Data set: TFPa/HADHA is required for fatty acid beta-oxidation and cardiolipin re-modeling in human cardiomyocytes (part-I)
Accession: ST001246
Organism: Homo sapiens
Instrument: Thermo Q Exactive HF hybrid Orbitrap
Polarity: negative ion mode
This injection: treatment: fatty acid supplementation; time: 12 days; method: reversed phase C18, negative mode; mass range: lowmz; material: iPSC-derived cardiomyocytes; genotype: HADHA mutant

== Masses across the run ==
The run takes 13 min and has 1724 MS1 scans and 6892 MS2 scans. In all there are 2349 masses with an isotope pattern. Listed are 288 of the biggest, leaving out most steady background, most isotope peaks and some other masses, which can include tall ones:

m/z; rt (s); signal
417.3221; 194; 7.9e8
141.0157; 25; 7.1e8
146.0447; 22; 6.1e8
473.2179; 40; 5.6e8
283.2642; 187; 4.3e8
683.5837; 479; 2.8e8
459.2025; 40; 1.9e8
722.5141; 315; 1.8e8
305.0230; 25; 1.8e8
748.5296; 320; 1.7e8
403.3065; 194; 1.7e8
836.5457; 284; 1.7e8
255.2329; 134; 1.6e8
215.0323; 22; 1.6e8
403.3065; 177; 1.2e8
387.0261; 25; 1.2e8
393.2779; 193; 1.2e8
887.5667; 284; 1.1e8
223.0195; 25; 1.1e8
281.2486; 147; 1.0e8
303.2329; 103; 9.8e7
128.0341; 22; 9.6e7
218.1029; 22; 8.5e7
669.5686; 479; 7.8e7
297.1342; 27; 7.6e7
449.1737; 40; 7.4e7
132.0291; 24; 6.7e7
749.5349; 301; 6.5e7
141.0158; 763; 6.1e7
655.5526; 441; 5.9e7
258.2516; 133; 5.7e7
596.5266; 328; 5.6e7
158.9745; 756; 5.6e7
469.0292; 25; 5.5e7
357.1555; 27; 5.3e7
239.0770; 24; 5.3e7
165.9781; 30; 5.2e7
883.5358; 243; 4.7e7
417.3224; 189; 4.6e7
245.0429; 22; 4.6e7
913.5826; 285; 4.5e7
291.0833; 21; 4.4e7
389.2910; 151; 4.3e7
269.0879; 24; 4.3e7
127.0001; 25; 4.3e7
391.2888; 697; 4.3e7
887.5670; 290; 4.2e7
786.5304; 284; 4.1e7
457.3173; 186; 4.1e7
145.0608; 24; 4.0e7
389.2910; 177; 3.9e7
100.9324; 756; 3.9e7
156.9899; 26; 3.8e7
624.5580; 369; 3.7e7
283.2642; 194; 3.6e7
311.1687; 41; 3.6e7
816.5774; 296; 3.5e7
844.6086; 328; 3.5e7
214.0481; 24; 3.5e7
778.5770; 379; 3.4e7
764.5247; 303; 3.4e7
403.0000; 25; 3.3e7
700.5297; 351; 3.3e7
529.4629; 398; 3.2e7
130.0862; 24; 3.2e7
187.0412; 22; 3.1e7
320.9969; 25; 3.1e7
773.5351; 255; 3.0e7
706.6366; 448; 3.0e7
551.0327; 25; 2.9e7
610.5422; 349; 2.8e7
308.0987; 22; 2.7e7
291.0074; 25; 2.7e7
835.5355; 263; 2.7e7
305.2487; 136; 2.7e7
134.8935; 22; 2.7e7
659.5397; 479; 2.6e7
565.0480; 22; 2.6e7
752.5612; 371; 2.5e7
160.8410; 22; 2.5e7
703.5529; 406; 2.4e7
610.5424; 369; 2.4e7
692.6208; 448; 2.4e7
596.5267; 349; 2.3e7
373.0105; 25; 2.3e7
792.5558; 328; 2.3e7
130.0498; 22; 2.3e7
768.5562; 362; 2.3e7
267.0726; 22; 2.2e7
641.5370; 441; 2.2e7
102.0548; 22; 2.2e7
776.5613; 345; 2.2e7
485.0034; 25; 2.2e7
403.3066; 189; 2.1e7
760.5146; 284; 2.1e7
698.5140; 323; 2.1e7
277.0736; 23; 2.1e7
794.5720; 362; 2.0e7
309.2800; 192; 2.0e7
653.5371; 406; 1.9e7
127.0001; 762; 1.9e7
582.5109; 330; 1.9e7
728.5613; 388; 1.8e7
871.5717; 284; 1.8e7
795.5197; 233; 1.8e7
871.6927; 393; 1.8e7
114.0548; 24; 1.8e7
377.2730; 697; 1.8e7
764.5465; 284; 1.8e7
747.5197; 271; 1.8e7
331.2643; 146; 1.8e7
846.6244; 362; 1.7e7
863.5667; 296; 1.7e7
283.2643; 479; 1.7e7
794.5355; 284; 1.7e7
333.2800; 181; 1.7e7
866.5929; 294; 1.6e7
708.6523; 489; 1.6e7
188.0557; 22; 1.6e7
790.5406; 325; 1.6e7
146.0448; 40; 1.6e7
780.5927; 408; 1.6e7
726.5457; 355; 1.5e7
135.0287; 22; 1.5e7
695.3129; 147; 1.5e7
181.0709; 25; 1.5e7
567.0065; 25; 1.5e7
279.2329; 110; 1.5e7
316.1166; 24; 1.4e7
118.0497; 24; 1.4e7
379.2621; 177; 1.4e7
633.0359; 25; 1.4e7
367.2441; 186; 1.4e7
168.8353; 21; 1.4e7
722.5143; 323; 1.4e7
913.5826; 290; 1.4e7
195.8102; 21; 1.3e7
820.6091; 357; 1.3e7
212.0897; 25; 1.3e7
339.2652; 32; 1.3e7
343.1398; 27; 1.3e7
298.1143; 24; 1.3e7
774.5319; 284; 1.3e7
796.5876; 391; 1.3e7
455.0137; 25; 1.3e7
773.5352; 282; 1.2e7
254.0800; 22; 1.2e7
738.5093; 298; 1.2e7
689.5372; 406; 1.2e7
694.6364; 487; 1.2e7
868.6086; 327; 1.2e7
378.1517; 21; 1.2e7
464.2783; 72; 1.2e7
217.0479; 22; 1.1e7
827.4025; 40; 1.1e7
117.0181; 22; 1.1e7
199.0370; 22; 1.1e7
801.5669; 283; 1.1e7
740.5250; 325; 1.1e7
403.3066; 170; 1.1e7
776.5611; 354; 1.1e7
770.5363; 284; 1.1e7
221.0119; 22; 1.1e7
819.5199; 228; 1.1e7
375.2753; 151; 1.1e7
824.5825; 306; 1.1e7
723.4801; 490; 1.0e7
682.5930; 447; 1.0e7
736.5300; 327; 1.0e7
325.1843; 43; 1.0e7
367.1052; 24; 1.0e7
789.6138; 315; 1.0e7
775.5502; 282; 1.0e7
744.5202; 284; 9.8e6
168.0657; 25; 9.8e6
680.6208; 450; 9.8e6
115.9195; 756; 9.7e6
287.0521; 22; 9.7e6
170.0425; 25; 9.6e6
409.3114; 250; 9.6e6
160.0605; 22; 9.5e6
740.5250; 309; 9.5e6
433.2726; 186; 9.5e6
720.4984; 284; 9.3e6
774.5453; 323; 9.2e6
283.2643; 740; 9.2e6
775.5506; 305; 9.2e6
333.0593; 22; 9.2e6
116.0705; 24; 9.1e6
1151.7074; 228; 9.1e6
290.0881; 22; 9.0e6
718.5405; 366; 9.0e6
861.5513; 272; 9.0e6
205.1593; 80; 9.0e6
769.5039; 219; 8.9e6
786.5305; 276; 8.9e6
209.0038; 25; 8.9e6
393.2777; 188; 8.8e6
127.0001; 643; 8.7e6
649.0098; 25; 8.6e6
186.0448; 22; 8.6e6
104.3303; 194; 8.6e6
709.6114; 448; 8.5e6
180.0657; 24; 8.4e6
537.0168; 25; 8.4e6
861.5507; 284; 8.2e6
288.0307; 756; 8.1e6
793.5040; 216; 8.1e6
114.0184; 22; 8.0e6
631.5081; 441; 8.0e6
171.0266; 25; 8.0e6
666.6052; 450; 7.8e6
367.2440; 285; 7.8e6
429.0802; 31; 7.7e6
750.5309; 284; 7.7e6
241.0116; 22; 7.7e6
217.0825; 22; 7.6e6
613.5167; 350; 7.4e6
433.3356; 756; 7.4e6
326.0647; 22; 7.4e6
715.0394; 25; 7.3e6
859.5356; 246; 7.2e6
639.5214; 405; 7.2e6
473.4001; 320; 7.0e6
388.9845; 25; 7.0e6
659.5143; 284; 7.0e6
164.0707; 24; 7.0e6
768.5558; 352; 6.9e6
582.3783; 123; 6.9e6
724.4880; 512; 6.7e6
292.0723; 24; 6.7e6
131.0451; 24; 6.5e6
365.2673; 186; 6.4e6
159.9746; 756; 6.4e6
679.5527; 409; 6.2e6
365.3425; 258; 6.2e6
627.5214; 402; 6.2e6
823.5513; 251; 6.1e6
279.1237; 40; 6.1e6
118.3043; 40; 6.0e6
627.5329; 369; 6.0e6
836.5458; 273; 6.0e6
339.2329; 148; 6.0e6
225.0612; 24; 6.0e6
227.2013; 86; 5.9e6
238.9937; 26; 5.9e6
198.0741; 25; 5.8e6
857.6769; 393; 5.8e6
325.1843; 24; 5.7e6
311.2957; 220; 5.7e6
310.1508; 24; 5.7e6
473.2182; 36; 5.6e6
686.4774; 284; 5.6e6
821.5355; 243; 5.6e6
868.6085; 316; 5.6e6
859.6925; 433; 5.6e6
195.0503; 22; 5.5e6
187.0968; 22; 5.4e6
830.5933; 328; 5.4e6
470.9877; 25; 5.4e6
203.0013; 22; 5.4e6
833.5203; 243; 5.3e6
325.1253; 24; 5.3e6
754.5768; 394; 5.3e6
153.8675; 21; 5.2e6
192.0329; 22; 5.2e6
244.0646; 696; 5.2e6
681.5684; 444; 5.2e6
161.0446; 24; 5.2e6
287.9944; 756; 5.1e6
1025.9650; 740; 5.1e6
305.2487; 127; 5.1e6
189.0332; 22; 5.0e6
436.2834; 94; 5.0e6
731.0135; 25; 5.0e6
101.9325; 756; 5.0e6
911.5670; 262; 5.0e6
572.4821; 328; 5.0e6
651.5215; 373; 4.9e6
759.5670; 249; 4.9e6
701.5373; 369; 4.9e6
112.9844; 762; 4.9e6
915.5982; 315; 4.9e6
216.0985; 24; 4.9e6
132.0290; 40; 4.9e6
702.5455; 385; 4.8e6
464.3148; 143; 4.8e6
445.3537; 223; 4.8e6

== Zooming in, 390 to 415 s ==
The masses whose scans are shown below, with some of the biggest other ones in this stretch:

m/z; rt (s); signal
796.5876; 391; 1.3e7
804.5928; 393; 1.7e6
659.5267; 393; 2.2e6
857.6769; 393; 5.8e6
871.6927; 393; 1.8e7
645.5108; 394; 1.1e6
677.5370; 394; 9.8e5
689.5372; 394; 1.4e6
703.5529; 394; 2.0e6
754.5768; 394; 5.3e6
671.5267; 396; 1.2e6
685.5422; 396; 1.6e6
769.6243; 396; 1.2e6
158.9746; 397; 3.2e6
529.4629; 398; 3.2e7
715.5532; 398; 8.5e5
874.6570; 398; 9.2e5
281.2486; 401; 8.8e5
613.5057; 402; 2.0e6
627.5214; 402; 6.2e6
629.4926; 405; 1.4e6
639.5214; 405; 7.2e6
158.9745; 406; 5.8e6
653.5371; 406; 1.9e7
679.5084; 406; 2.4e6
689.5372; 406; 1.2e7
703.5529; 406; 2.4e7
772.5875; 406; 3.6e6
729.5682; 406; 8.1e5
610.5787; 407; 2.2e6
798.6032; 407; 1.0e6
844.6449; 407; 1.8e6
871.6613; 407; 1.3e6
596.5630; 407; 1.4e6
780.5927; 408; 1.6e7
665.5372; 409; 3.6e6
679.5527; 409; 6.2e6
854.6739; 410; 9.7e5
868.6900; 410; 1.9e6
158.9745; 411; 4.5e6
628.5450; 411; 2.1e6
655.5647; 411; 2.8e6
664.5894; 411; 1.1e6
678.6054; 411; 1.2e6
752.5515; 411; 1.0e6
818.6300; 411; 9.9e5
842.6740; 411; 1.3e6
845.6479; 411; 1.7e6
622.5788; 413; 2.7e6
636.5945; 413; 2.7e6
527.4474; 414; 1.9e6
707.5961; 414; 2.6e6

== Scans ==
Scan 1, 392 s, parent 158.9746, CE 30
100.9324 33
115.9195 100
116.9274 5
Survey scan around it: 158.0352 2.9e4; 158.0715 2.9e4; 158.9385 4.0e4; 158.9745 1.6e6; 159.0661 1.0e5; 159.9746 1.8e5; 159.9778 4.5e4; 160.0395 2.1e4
Likely inorganic or metal-containing ion. (p = 0.80)

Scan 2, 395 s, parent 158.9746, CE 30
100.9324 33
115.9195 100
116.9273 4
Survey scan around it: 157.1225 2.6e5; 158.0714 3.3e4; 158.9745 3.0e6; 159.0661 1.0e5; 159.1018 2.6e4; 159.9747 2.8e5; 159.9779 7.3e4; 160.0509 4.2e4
Likely inorganic or metal-containing ion. (p = 0.80)

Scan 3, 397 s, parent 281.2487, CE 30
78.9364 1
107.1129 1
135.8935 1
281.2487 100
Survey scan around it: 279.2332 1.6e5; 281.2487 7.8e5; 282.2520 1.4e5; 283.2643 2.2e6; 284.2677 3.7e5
The ion is C18H33O2-. Possibly formed in the source.

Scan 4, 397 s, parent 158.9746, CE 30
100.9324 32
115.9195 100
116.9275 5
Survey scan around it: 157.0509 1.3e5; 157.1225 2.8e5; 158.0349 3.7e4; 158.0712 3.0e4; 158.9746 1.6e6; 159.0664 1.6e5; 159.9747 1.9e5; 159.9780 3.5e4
Likely inorganic or metal-containing ion. (p = 0.80)

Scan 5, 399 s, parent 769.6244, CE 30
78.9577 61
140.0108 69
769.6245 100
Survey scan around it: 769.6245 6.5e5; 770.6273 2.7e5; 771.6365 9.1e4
Best ion formula, uncertain: C44H86N2O6P-. A better scan would help confirm this.

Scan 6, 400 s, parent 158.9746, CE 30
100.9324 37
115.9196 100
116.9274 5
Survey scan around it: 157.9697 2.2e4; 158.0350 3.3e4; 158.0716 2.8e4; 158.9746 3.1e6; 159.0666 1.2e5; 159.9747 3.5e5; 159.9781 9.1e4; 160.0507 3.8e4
Likely inorganic or metal-containing ion. (p = 0.80)

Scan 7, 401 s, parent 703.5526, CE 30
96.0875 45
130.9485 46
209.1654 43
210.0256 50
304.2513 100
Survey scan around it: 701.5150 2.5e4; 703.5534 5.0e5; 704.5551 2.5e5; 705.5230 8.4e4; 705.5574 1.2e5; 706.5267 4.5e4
Best ion formula, uncertain: C43H75O7-. A better scan would help confirm this. Some main peaks are unassigned, so the spectrum may be mixed.

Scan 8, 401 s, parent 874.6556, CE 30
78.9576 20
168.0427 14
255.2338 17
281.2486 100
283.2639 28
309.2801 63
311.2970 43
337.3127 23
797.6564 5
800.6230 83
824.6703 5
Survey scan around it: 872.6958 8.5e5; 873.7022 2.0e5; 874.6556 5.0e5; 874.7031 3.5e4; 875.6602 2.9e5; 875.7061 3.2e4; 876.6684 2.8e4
A weak lead: PC 38:1, C46H90NO8P, [M+CH3COO]-. (p = 0.57).
Peaks:
168.0427 C4H11NO4P-
255.2338 C16H31O2-
281.2486 C18H33O2-
283.2639 C18H35O2-
309.2801 C20H37O2-

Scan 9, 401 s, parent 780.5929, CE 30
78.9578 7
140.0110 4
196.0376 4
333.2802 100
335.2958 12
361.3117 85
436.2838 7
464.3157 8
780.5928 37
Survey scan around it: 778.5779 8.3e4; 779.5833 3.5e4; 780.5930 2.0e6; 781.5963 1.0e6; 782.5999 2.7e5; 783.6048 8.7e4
A weak lead: PE O-40:4, C45H84NO7P, [M-H]-. (p = 0.52).
Peaks:
140.0110 C2H7NO4P-
196.0376 C5H11NO5P-
333.2802 C22H37O2-
335.2958 C22H39O2-
361.3117 C24H41O2-
436.2838 C21H43NO6P-
464.3157 C23H47NO6P-
780.5928 C45H83NO7P- (precursor)

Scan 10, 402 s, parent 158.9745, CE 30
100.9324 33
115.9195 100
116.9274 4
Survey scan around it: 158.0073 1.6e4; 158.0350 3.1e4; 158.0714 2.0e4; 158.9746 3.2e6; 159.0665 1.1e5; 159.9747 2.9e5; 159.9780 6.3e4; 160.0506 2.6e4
Likely inorganic or metal-containing ion. (p = 0.80)

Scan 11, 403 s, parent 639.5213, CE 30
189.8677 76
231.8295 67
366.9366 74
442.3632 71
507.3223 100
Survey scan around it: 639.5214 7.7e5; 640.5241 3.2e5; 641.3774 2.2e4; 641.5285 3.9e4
Likely inorganic or metal-containing ion. A better scan would help confirm this. (p = 0.78)

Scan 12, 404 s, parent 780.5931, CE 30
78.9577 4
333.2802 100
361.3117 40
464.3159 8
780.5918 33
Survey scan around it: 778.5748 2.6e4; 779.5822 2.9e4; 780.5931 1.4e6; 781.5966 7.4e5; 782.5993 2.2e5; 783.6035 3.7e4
A weak lead: PE O-40:4, C45H84NO7P, [M-H]-. (p = 0.52).
Peaks:
333.2802 C22H37O2-
361.3117 C24H41O2-
464.3159 C23H47NO6P-
780.5918 C45H83NO7P- (precursor)

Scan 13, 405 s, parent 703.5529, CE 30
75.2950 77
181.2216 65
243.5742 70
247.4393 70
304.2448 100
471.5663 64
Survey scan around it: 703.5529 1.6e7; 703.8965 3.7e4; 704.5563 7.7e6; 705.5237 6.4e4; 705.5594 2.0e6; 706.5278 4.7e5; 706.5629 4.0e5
Best ion formula, uncertain: C43H75O7-. A better scan would help confirm this. Some main peaks are unassigned, so the spectrum may be mixed.

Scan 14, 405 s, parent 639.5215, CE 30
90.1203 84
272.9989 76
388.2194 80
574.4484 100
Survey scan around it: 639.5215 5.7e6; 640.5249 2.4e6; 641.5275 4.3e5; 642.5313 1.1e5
Likely inorganic or metal-containing ion. A better scan would help confirm this. (p = 0.78)

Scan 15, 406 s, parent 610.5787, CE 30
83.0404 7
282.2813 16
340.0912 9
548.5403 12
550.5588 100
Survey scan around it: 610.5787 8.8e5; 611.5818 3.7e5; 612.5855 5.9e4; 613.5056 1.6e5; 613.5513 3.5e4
The ion is C38H76NO4-.

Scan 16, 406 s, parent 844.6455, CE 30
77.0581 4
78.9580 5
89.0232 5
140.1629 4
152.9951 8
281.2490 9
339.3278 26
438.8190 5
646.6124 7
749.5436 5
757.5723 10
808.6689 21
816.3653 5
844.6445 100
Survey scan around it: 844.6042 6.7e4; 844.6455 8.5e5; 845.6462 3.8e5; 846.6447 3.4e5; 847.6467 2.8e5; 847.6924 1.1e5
Best ion formula, uncertain: C47H91NO9P-. This spectrum alone may not be enough to confirm it.

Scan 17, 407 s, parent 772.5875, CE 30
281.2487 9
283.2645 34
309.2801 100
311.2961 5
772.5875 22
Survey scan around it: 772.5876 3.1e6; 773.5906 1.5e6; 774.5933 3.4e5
Lipid: PE 18:0_20:1 (C43H84NO8P, [M-H]-).
Peaks:
281.2487 C18H33O2-
283.2645 C18H35O2-
309.2801 C20H37O2-
311.2961 C20H39O2-
772.5875 C43H83NO8P- (precursor)

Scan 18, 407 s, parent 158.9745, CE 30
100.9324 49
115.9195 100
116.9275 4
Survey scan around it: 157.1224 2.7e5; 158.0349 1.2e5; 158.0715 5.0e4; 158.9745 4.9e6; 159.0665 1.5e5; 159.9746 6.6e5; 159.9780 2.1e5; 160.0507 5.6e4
Likely inorganic or metal-containing ion. (p = 0.80)

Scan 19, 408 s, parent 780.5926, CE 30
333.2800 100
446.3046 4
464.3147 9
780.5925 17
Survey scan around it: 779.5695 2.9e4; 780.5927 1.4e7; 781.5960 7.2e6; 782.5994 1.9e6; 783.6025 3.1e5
Ion C45H83NO7P-, likely [M-H]- of C45H84NO7P; structure open. (p = 0.99). Likely class: Glycerophospholipids.
Peaks:
333.2800 C22H37O2-
446.3046 C23H45NO5P-
464.3147 C23H47NO6P-
780.5925 C45H83NO7P- (precursor)

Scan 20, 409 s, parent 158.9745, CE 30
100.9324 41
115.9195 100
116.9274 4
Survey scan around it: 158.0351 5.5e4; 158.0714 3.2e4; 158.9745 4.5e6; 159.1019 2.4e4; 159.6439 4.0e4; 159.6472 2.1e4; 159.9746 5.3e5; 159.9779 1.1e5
Likely inorganic or metal-containing ion. (p = 0.80)

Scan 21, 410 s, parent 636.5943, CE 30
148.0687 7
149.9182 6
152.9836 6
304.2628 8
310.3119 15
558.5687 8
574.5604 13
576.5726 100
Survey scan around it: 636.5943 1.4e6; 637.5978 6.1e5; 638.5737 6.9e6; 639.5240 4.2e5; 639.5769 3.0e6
Ion C40H78NO4-, likely [M+CH3COO]- of C38H75NO2; structure open. (p = 0.74).
Peaks:
310.3119 C20H40NO-
576.5726 C38H74NO2-
Structure candidates for C38H75NO2 [M+CH3COO]-, most likely first:
N-[(E,2R)-1-hydroxyoctadec-4-en-2-yl]icosanamide, CCCCCCCCCCCCCC=CCC(CO)NC(=O)CCCCCCCCCCCCCCCCCCC (20%)
none of these (80%)

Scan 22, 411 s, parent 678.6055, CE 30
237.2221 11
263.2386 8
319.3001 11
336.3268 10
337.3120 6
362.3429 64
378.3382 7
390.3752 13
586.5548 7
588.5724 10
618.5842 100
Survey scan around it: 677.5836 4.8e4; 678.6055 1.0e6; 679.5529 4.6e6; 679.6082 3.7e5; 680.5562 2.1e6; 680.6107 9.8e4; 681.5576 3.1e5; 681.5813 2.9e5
A weak lead: Cer 40:2;O2, C40H77NO3, [M+CH3COO]-. (p = 0.59).
Peaks:
237.2221 C16H29O-
263.2386 C18H31O-
319.3001 C22H39O-
336.3268 C22H42NO-
337.3120 C22H41O2-
362.3429 C24H44NO-
378.3382 C24H44NO2-
390.3752 C26H48NO-
588.5724 C39H74NO2-
618.5842 C40H76NO3-

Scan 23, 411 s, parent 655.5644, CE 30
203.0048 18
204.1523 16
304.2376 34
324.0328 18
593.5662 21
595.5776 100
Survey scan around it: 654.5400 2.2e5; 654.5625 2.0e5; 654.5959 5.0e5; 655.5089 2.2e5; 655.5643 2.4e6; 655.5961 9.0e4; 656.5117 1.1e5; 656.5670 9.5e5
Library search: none. Tentative formulas, best first: C38H75N2O6-, score 0.54. Top candidate: [M+CH3COO]- of C36H72N2O4.

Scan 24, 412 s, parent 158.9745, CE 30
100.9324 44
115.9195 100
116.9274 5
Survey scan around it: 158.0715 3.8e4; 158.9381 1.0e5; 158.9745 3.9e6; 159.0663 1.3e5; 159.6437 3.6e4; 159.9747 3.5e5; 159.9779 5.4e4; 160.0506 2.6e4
Likely inorganic or metal-containing ion. (p = 0.80)

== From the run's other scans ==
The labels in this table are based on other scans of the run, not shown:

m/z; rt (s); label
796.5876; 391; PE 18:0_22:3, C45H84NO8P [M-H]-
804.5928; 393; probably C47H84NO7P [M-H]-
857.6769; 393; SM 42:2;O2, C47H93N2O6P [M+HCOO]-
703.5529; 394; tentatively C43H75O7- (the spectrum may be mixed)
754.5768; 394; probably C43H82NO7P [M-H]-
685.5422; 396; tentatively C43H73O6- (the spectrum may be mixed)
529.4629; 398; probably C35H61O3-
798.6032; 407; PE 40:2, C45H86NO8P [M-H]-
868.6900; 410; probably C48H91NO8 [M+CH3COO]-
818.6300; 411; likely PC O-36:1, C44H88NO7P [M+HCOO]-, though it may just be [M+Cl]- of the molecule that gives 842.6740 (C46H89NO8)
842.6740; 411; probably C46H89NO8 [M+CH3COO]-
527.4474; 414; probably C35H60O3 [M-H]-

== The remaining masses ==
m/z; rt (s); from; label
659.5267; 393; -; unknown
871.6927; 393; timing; probably [M+CH3COO]- of the molecule that gives 857.6769 (SM 42:2;O2)
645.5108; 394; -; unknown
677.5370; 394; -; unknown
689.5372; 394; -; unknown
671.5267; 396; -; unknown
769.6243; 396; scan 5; tentatively C44H86N2O6P-
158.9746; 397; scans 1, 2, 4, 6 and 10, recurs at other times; probably an inorganic or metal-containing ion (perhaps background, or a peak's tail)
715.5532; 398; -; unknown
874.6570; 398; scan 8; tentatively PC 38:1, C46H90NO8P [M+CH3COO]-
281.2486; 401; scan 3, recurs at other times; probably C18H33O2- (perhaps background, or a peak's tail)
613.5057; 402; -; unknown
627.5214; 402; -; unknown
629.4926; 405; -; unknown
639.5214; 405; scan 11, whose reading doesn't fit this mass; unknown
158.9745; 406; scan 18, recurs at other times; probably an inorganic or metal-containing ion (perhaps background, or a peak's tail)
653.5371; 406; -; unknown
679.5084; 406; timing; probably [M+Cl]- of the molecule that gives 703.5529 (tentatively C41H72O5)
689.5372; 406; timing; probably [M+HCOO]- of the molecule that gives 703.5529 (tentatively C41H72O5)
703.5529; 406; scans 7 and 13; tentatively C43H75O7- (the spectrum may be mixed), which with 689.5372 and 679.5084 fits [M+CH3COO]- of C41H72O5
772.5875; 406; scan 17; PE 18:0_20:1, C43H84NO8P [M-H]-
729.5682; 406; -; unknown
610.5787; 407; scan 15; probably C38H76NO4-
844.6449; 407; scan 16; tentatively C47H91NO9P-
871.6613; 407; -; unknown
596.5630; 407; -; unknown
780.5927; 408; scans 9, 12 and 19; tentatively PE O-40:4, C45H84NO7P [M-H]-
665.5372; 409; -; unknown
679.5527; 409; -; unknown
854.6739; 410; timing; probably [M+HCOO]- of the molecule that gives 868.6900 (C48H91NO8)
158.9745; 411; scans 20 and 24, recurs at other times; probably an inorganic or metal-containing ion (perhaps background, or a peak's tail)
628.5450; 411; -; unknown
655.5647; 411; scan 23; unknown
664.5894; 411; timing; probably [M+HCOO]- of the molecule that gives 678.6054 (tentatively Cer 40:2;O2)
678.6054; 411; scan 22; tentatively Cer 40:2;O2, C40H77NO3 [M+CH3COO]-
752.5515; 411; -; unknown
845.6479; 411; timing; probably [M+NO3]- of the molecule that gives 842.6740 (C46H89NO8)
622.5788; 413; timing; probably [M+HCOO]- of the molecule that gives 636.5945 (C38H75NO2)
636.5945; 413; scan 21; probably C38H75NO2 [M+CH3COO]-
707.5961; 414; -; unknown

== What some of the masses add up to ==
- At 393 s, 2 masses probably come from one molecule, SM 42:2;O2 (C47H93N2O6P): 857.6769 [M+HCOO]- and 871.6927 [M+CH3COO]-.
- At 406 s, 3 masses probably come from one molecule, C41H72O5: 703.5529 [M+CH3COO]-, 689.5372 [M+HCOO]- and 679.5084 [M+Cl]-.
- At 410 s, 2 masses probably come from one molecule, C48H91NO8: 868.6900 [M+CH3COO]- and 854.6739 [M+HCOO]-.
- At 411 s, 2 masses probably come from one molecule, tentatively Cer 40:2;O2 (C40H77NO3): 678.6054 [M+CH3COO]- and 664.5894 [M+HCOO]-.
- At 411 s, 2 masses probably come from one molecule, C46H89NO8: 842.6740 [M+CH3COO]- and 845.6479 [M+NO3]-.
- At 413 s, 2 masses probably come from one molecule, C38H75NO2: 636.5945 [M+CH3COO]- and 622.5788 [M+HCOO]-.